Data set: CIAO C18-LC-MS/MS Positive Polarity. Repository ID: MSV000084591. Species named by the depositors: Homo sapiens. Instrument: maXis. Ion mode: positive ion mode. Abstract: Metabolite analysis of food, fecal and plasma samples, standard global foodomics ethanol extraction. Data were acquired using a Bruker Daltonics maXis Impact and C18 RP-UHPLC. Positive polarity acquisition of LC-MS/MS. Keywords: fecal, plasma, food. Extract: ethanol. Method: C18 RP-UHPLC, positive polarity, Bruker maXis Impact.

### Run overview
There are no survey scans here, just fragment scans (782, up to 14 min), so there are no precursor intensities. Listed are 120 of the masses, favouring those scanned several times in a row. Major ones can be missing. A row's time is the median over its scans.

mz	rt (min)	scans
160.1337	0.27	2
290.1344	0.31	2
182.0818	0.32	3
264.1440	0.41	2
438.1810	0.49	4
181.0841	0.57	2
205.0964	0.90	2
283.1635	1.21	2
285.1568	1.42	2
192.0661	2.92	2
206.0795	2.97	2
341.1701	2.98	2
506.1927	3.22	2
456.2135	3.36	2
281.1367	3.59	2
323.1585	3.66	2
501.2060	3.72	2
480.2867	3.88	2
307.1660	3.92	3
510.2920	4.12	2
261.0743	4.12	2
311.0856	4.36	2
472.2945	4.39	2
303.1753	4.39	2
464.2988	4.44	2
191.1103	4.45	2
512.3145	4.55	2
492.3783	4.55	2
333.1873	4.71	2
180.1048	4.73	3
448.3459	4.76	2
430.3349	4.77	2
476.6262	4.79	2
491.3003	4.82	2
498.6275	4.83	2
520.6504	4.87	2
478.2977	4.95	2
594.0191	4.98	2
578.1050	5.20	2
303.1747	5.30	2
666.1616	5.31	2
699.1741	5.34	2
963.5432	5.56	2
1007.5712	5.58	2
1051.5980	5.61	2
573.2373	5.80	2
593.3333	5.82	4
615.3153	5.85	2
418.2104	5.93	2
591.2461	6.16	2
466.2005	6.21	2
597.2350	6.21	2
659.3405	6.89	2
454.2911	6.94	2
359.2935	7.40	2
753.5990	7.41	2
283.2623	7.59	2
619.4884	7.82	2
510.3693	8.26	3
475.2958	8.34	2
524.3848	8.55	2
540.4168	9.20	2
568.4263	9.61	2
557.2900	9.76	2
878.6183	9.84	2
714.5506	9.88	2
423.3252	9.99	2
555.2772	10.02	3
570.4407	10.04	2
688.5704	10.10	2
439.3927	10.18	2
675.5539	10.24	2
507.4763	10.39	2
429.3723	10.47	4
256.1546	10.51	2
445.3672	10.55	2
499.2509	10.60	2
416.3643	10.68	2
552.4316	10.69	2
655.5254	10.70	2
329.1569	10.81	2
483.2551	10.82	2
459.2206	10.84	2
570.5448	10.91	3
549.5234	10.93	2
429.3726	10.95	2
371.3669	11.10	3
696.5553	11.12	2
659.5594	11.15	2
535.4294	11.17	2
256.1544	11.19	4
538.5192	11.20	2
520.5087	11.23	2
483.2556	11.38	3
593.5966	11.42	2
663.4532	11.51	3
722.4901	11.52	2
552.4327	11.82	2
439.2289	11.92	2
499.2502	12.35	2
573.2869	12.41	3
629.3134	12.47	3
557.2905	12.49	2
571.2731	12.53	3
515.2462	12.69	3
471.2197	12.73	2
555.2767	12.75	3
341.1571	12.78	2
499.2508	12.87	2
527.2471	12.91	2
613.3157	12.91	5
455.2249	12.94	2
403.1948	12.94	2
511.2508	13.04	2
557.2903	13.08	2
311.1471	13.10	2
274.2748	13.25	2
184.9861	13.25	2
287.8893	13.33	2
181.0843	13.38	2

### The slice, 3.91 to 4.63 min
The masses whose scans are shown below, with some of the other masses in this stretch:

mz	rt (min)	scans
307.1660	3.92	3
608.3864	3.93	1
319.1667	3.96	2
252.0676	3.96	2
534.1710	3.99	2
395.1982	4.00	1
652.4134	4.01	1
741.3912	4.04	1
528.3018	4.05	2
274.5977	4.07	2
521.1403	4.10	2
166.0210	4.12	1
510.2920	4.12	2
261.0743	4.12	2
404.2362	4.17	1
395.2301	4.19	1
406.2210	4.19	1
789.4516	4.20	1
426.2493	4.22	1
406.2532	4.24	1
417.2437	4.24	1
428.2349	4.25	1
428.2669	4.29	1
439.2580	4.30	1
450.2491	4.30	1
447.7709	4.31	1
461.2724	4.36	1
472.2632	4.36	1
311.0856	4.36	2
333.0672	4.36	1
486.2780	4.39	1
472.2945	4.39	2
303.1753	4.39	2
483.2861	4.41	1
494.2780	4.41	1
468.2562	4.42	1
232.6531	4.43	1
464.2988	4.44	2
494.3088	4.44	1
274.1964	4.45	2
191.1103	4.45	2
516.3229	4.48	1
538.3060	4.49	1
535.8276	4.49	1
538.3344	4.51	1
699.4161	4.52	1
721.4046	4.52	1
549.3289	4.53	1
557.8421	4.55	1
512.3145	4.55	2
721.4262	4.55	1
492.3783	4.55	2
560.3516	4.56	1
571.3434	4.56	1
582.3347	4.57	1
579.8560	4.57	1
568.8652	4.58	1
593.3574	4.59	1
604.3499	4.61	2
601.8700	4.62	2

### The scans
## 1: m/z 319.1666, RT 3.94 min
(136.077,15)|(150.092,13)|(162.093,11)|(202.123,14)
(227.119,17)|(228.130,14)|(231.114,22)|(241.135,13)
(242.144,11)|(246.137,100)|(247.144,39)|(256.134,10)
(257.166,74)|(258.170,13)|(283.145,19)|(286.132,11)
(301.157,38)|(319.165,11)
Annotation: Likely formula C17H22N2O4 ([M+H]+, ion C17H23N2O4+).
Annotated peaks:
- 319.165: precursor
- 301.157: C17H21N2O3+ loss of H2O
- 283.145: C17H19N2O2+ loss of 2 H2O
- 257.166: C16H21N2O+ loss of CH2O3
- 256.134: C16H18NO2+ loss of CH5NO2
- 247.144: C14H19N2O2+ loss of C3H4O2
- 241.135: C15H17N2O+ loss of C2H6O3
- 231.114: C13H15N2O2+ loss of C4H8O2
- 227.119: C14H15N2O+ loss of C3H8O3
- 202.123: C13H16NO+ loss of C4H7NO3
- 150.092: C9H12NO+ loss of C8H11NO3
- 136.077: C8H10NO+ loss of C9H13NO3

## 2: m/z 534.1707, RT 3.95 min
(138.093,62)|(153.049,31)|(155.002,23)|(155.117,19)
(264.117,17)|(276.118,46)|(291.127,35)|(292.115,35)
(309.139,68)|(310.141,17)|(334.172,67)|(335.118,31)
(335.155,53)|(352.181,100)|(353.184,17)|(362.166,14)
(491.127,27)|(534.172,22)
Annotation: Low-mass fragments fit 138.093 C8H12NO+.

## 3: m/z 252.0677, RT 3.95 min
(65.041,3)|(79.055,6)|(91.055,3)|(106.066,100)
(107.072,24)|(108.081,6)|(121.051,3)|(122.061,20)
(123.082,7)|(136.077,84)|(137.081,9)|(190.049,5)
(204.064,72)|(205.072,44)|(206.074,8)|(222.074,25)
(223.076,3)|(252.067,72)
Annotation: Best ion formula, uncertain: C10H13F3NOS+.
Annotated peaks:
- 252.067: precursor
- 204.064: C9H9F3NO+ loss of CH4S
- 136.077: C8H10NO+ loss of C2H3F3S
- 122.061: C7H8NO+ loss of C3H5F3S
Ranked candidates for C10H12F3NOS [M+H]+:
- CSCc1nccc(OCC(F)(F)F)c1C 0.22
- something else 0.78

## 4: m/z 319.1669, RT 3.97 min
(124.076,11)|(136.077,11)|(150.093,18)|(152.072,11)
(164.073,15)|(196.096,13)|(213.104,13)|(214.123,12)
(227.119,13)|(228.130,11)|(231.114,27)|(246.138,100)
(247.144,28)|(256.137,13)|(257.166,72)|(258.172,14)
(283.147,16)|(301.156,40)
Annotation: Likely formula C17H22N2O4 ([M+H]+, ion C17H23N2O4+).
Annotated peaks:
- 301.156: C17H21N2O3+ loss of H2O
- 257.166: C16H21N2O+ loss of CH2O3
- 231.114: C13H15N2O2+ loss of C4H8O2
- 227.119: C14H15N2O+ loss of C3H8O3
- 214.123: C14H16NO+ loss of C3H7NO3
- 213.104: C13H13N2O+ loss of C4H10O3
- 196.096: C10H14NO3+ loss of C7H9NO
- 152.072: C8H10NO2+ loss of C9H13NO2
- 150.093: C9H12NO+ loss of C8H11NO3
- 136.077: C8H10NO+ loss of C9H13NO3
- 124.076: C7H10NO+ loss of C10H13NO3

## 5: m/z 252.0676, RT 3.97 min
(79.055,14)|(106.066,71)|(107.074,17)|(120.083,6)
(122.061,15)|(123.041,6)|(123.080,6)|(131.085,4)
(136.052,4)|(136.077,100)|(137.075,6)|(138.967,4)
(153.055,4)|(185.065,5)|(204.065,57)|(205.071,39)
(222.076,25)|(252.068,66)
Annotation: Best ion formula, uncertain: C10H13F3NOS+.
Annotated peaks:
- 252.068: precursor
- 153.055: C6H11F2S+ loss of C4H2FNO
- 137.075: C9H10F+ loss of CH3F2NOS
- 136.077: C8H10NO+ loss of C2H3F3S
- 122.061: C7H8NO+ loss of C3H5F3S
- 120.083: C5H11FNO+ loss of C5H2F2S
Ranked candidates for C10H12F3NOS [M+H]+:
- CSCc1nccc(OCC(F)(F)F)c1C 0.22
- something else 0.78

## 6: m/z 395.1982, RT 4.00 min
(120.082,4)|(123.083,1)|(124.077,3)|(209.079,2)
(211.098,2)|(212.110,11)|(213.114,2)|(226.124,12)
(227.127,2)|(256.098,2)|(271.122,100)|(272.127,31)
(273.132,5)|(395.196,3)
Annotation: Best ion formula, uncertain: C23H27N2O4+. A better scan would help confirm this.
Annotated peaks:
- 395.196: precursor
- 226.124: C15H16NO+ loss of C8H11NO3
- 120.082: C8H10N+

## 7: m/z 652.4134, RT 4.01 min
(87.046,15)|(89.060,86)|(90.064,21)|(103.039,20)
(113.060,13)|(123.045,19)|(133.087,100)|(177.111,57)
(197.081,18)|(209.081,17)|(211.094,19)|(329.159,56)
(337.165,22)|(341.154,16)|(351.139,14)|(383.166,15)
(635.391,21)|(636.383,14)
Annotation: [M+NH4]+ of C28H58O15, probably HO-PEG14-OH, OCCOCCOCCOCCOCCOCCOCCOCCOCCOCCOCCOCCOCCOCCO.
Annotated peaks:
- 636.383: C27H58NO15+ loss of CH4
- 635.391: C28H59O15+ loss of NH3
- 337.165: C18H25O6+
- 329.159: C16H25O7+
- 209.081: C11H13O4+
- 197.081: C10H13O4+
- 177.111: C8H17O4+
- 133.087: C6H13O3+
- 113.060: C6H9O2+
- 103.039: C4H7O3+
- 89.060: C4H9O2+
Ranked candidates for C28H58O15 [M+NH4]+:
- HO-PEG14-OH, OCCOCCOCCOCCOCCOCCOCCOCCOCCOCCOCCOCCOCCOCCO 0.85
- something else 0.15

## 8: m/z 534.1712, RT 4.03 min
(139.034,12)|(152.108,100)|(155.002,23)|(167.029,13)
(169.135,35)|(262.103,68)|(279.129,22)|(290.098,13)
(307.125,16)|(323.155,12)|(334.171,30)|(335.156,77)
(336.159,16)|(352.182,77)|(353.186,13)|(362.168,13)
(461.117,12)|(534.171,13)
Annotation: Low-mass fragments fit 169.135 C9H17N2O+.

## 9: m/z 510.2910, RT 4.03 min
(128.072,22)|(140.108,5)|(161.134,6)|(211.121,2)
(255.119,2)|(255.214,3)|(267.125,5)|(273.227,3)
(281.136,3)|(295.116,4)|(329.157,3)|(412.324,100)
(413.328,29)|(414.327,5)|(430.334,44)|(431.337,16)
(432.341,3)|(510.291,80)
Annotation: Neutral losses: SO3 to 430.334. Low-mass fragments fit 128.072 C6H10NO2+.

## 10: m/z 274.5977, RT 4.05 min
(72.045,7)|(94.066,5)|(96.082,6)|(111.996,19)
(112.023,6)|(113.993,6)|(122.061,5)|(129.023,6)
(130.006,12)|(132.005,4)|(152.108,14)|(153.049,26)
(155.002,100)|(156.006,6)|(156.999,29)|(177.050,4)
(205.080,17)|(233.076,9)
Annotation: Low-mass fragments fit 72.045 C3H6NO+.

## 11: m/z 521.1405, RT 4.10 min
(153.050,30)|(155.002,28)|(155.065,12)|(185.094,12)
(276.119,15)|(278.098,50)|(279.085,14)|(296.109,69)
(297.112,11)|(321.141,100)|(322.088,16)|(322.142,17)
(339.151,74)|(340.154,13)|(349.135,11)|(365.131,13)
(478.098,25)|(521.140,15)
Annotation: Ranked ion formulas (unconfirmed): C23H25N2O12+, score 0.19.

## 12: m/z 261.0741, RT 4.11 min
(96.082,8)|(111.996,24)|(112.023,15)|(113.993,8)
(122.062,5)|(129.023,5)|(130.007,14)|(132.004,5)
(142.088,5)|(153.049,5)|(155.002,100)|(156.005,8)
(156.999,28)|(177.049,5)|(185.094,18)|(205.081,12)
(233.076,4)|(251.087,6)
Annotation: Low-mass fragments fit 142.088 C7H12NO2+, 96.082 C6H10N+.

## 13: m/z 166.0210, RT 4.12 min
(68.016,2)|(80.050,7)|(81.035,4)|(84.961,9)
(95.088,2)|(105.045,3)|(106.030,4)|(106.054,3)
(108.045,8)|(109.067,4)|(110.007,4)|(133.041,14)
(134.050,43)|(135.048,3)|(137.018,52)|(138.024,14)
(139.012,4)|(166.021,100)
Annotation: Low-mass fragments fit 139.012 C5H3N2O3+.

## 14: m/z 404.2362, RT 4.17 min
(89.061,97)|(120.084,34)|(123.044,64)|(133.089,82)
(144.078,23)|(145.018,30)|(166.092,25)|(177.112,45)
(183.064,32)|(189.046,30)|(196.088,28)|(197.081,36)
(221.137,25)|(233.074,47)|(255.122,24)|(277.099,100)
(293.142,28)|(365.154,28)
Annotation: Low-mass fragments fit 89.061 C4H9O2+. Often a marker: 89.061 (polyethylene glycol unit); isomers are possible.

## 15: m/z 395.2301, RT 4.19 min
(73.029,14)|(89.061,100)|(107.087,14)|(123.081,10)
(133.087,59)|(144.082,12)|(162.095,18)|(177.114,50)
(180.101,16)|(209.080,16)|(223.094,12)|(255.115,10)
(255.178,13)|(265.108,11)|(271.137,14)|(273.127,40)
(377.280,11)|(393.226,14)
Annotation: Low-mass fragments fit 107.087 C8H11+, 89.061 C4H9O2+, 73.029 C3H5O2+. Often a marker: 89.061 (polyethylene glycol unit); isomers are possible.

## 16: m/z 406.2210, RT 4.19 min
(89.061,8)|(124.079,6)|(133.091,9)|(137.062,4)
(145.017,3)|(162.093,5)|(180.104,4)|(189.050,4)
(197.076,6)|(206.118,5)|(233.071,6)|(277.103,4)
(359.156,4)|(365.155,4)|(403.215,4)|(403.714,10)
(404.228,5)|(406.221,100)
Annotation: Best ion formula, uncertain: C20H33NNaO6+. Another ion of the same compound would help confirm this.

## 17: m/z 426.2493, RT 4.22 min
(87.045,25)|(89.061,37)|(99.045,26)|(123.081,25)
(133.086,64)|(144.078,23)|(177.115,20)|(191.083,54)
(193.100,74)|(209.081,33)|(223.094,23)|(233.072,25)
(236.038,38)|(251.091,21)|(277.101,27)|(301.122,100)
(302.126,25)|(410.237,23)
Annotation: Low-mass fragments fit 89.061 C4H9O2+, 87.045 C4H7O2+. Often a marker: 89.061 (polyethylene glycol unit); isomers are possible.

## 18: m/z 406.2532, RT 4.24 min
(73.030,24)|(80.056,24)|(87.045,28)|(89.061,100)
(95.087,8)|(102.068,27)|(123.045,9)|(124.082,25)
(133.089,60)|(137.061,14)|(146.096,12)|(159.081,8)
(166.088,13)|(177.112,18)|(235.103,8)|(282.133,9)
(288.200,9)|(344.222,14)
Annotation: Low-mass fragments fit 95.087 C7H11+, 89.061 C4H9O2+, 87.045 C4H7O2+, 73.030 C3H5O2+. Often a marker: 89.061 (polyethylene glycol unit); isomers are possible.

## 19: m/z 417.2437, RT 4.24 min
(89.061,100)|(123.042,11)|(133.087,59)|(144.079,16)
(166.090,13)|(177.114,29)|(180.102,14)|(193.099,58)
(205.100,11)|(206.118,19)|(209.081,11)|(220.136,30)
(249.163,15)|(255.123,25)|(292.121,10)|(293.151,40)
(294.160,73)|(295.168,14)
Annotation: Low-mass fragments fit 89.061 C4H9O2+. Often a marker: 89.061 (polyethylene glycol unit); isomers are possible.

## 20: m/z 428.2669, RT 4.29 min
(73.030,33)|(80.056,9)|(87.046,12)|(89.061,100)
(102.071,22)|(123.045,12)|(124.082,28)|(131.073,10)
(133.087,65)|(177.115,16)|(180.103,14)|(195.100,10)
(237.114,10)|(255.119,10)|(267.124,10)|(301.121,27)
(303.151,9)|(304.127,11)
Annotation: Low-mass fragments fit 89.061 C4H9O2+, 87.046 C4H7O2+. Often a marker: 89.061 (polyethylene glycol unit); isomers are possible.

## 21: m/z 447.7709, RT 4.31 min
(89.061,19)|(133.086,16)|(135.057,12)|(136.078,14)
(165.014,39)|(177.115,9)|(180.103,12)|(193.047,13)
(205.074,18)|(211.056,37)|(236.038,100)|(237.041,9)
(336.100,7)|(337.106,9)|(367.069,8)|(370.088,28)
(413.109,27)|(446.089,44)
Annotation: Low-mass fragments fit 89.061 C4H9O2+. Often a marker: 89.061 (polyethylene glycol unit); isomers are possible.

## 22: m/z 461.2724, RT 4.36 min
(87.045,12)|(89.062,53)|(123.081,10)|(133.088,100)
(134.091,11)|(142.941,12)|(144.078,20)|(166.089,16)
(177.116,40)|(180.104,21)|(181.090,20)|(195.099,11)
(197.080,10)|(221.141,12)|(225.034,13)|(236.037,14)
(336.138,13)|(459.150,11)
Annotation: Low-mass fragments fit 87.045 C4H7O2+.

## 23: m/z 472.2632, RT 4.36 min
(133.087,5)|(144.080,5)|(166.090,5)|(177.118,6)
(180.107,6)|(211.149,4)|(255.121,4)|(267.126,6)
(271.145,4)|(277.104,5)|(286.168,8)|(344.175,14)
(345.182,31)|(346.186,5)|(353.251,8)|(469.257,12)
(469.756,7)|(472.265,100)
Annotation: Best ion formula, uncertain: C27H38NO6+. This spectrum alone may not be enough to confirm it.
Annotated peaks:
- 472.265: precursor
- 353.251: C24H33O2+ loss of C3H5NO4
- 345.182: C24H25O2+
- 277.104: C15H17O5+ loss of C12H21NO
- 255.121: C13H19O5+
- 211.149: C16H19+
- 144.080: C10H10N+

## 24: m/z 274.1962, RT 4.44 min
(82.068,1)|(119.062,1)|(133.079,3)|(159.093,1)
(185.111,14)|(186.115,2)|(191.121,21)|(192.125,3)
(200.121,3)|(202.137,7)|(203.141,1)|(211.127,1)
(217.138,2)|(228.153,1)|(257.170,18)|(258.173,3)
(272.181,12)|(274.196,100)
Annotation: Neutral losses: NH3 to 257.170. Ranked ion formulas (unconfirmed): C13H28N3OS+, score 0.48.

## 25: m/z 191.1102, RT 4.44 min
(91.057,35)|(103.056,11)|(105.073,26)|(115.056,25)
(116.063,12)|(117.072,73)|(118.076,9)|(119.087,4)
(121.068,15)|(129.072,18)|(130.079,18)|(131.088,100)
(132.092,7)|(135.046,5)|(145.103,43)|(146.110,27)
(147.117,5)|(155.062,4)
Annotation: Neutral losses: C2H4O2 to 131.088. Ranked ion formulas (unconfirmed): C9H19O2S+, score 0.78. If right, neutral C9H18O2S, [M+H]+. Under C9H19O2S+: fragments: 145.103 C8H17S+, 135.046 C5H11O2S+, 131.088 C7H15S+, 129.072 C7H13S+, 121.068 C5H13OS+, 119.087 C9H11+, 117.072 C6H13S+, 115.056 C6H11S+, 105.073 C5H13S+, 103.056 C5H11S+, 91.057 C4H11S+.

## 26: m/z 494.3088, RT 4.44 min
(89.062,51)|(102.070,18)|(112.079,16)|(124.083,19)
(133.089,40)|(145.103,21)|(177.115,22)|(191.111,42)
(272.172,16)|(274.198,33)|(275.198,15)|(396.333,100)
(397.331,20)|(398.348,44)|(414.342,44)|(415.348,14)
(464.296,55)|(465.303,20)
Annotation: Neutral losses: CH2O to 464.296, HPO3 to 414.342, H3PO4 to 396.333.

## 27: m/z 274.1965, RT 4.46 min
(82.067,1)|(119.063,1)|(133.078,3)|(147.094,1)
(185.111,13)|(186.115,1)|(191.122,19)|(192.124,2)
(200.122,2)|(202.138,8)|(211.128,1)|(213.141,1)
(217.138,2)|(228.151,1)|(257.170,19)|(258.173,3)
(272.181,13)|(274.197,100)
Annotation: Neutral losses: NH3 to 257.170. Ranked ion formulas (unconfirmed): C13H28N3OS+, score 0.43.

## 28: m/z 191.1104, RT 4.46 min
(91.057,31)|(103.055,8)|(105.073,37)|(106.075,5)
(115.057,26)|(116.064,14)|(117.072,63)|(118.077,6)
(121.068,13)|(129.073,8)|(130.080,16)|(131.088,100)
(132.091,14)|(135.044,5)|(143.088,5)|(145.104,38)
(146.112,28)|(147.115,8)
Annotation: Neutral losses: CH2O2 to 145.104. Ranked ion formulas (unconfirmed): C9H19O2S+, score 0.77. If right, neutral C9H18O2S, [M+H]+. Under C9H19O2S+: peaks explained: 145.104 C8H17S+, 143.088 C8H15S+, 131.088 C7H15S+, 129.073 C7H13S+, 121.068 C5H13OS+, 117.072 C6H13S+, 115.057 C6H11S+, 105.073 C5H13S+, 91.057 C4H11S+.

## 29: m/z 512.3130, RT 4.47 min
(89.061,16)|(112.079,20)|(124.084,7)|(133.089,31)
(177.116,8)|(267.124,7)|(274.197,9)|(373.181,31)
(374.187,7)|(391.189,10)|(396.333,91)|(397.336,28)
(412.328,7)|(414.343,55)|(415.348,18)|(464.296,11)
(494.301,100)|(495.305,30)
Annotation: Neutral losses: H2O to 494.301. Low-mass fragments fit 89.061 C4H9O2+. Often a marker: 89.061 (polyethylene glycol unit); isomers are possible.

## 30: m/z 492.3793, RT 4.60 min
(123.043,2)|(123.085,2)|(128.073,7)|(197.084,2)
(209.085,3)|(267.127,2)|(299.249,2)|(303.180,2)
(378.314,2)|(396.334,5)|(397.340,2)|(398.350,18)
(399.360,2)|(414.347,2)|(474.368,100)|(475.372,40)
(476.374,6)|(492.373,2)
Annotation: Neutral losses: H2O to 474.368. Ranked ion formulas (unconfirmed): C28H50N3O4+, score 0.55. If right, neutral C28H49N3O4, [M+H]+.

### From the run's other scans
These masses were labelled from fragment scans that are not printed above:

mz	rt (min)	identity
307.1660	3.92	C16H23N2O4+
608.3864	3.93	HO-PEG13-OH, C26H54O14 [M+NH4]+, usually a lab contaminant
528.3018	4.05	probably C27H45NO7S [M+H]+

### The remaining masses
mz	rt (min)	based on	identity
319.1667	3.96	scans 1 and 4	probably C17H22N2O4 [M+H]+
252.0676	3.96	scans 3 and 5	tentatively C10H13F3NOS+
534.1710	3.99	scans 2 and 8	not assigned
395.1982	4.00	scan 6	tentatively C23H27N2O4+
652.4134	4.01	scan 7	likely HO-PEG14-OH, C28H58O15 [M+NH4]+, usually a lab contaminant
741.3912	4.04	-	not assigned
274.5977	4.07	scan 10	not assigned
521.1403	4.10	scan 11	not assigned
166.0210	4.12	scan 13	not assigned
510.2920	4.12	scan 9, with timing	probably [M+H-H2O]+ of the molecule that gives 528.3018 (C27H45NO7S)
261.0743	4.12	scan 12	not assigned
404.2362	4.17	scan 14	not assigned
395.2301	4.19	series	probably an ethoxylated polymer, one of a series 44.026 Da apart in neutral mass
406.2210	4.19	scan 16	tentatively C20H33NNaO6+, in a PEG-type series, so probably a contaminant
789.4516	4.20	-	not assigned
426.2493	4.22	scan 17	not assigned
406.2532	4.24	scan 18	not assigned
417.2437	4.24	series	probably an ethoxylated polymer, one of a series 44.026 Da apart in neutral mass
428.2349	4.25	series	probably an ethoxylated polymer, one of a series 44.026 Da apart in neutral mass
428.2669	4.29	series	probably an ethoxylated polymer, one of a series 44.026 Da apart in neutral mass
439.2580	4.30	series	probably an ethoxylated polymer, one of a series 44.026 Da apart in neutral mass
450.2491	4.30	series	probably an ethoxylated polymer, one of a series 44.026 Da apart in neutral mass
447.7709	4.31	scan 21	not assigned
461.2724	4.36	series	probably an ethoxylated polymer, one of a series 44.026 Da apart in neutral mass
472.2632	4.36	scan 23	tentatively C27H38NO6+, in a PEG-type series, so probably a contaminant
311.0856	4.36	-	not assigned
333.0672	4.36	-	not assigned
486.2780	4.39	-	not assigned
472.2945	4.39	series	probably an ethoxylated polymer, one of a series 44.026 Da apart in neutral mass
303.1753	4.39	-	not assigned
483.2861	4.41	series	probably an ethoxylated polymer, one of a series 44.026 Da apart in neutral mass
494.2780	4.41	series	probably an ethoxylated polymer, one of a series 44.026 Da apart in neutral mass
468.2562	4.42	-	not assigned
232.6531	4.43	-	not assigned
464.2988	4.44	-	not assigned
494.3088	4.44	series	probably an ethoxylated polymer, one of a series 44.026 Da apart in neutral mass
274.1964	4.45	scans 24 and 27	not assigned
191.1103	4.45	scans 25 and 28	not assigned
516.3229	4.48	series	probably an ethoxylated polymer, one of a series 44.026 Da apart in neutral mass
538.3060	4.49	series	probably an ethoxylated polymer, one of a series 44.026 Da apart in neutral mass
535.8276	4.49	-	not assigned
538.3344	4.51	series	probably an ethoxylated polymer, one of a series 44.026 Da apart in neutral mass
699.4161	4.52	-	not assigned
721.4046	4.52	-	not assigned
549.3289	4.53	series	probably an ethoxylated polymer, one of a series 44.026 Da apart in neutral mass
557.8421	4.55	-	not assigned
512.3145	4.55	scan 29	not assigned
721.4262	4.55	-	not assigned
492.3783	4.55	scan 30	not assigned
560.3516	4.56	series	probably an ethoxylated polymer, one of a series 44.026 Da apart in neutral mass
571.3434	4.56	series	probably an ethoxylated polymer, one of a series 44.026 Da apart in neutral mass
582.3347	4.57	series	probably an ethoxylated polymer, one of a series 44.026 Da apart in neutral mass
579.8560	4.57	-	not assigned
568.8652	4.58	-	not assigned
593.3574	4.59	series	probably an ethoxylated polymer, one of a series 44.026 Da apart in neutral mass
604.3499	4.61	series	probably an ethoxylated polymer, one of a series 44.026 Da apart in neutral mass
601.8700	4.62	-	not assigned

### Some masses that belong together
- At 4.05 min, 2 masses probably come from one molecule, C27H45NO7S: 528.3018 [M+H]+ and 510.2920 [M+H-H2O]+.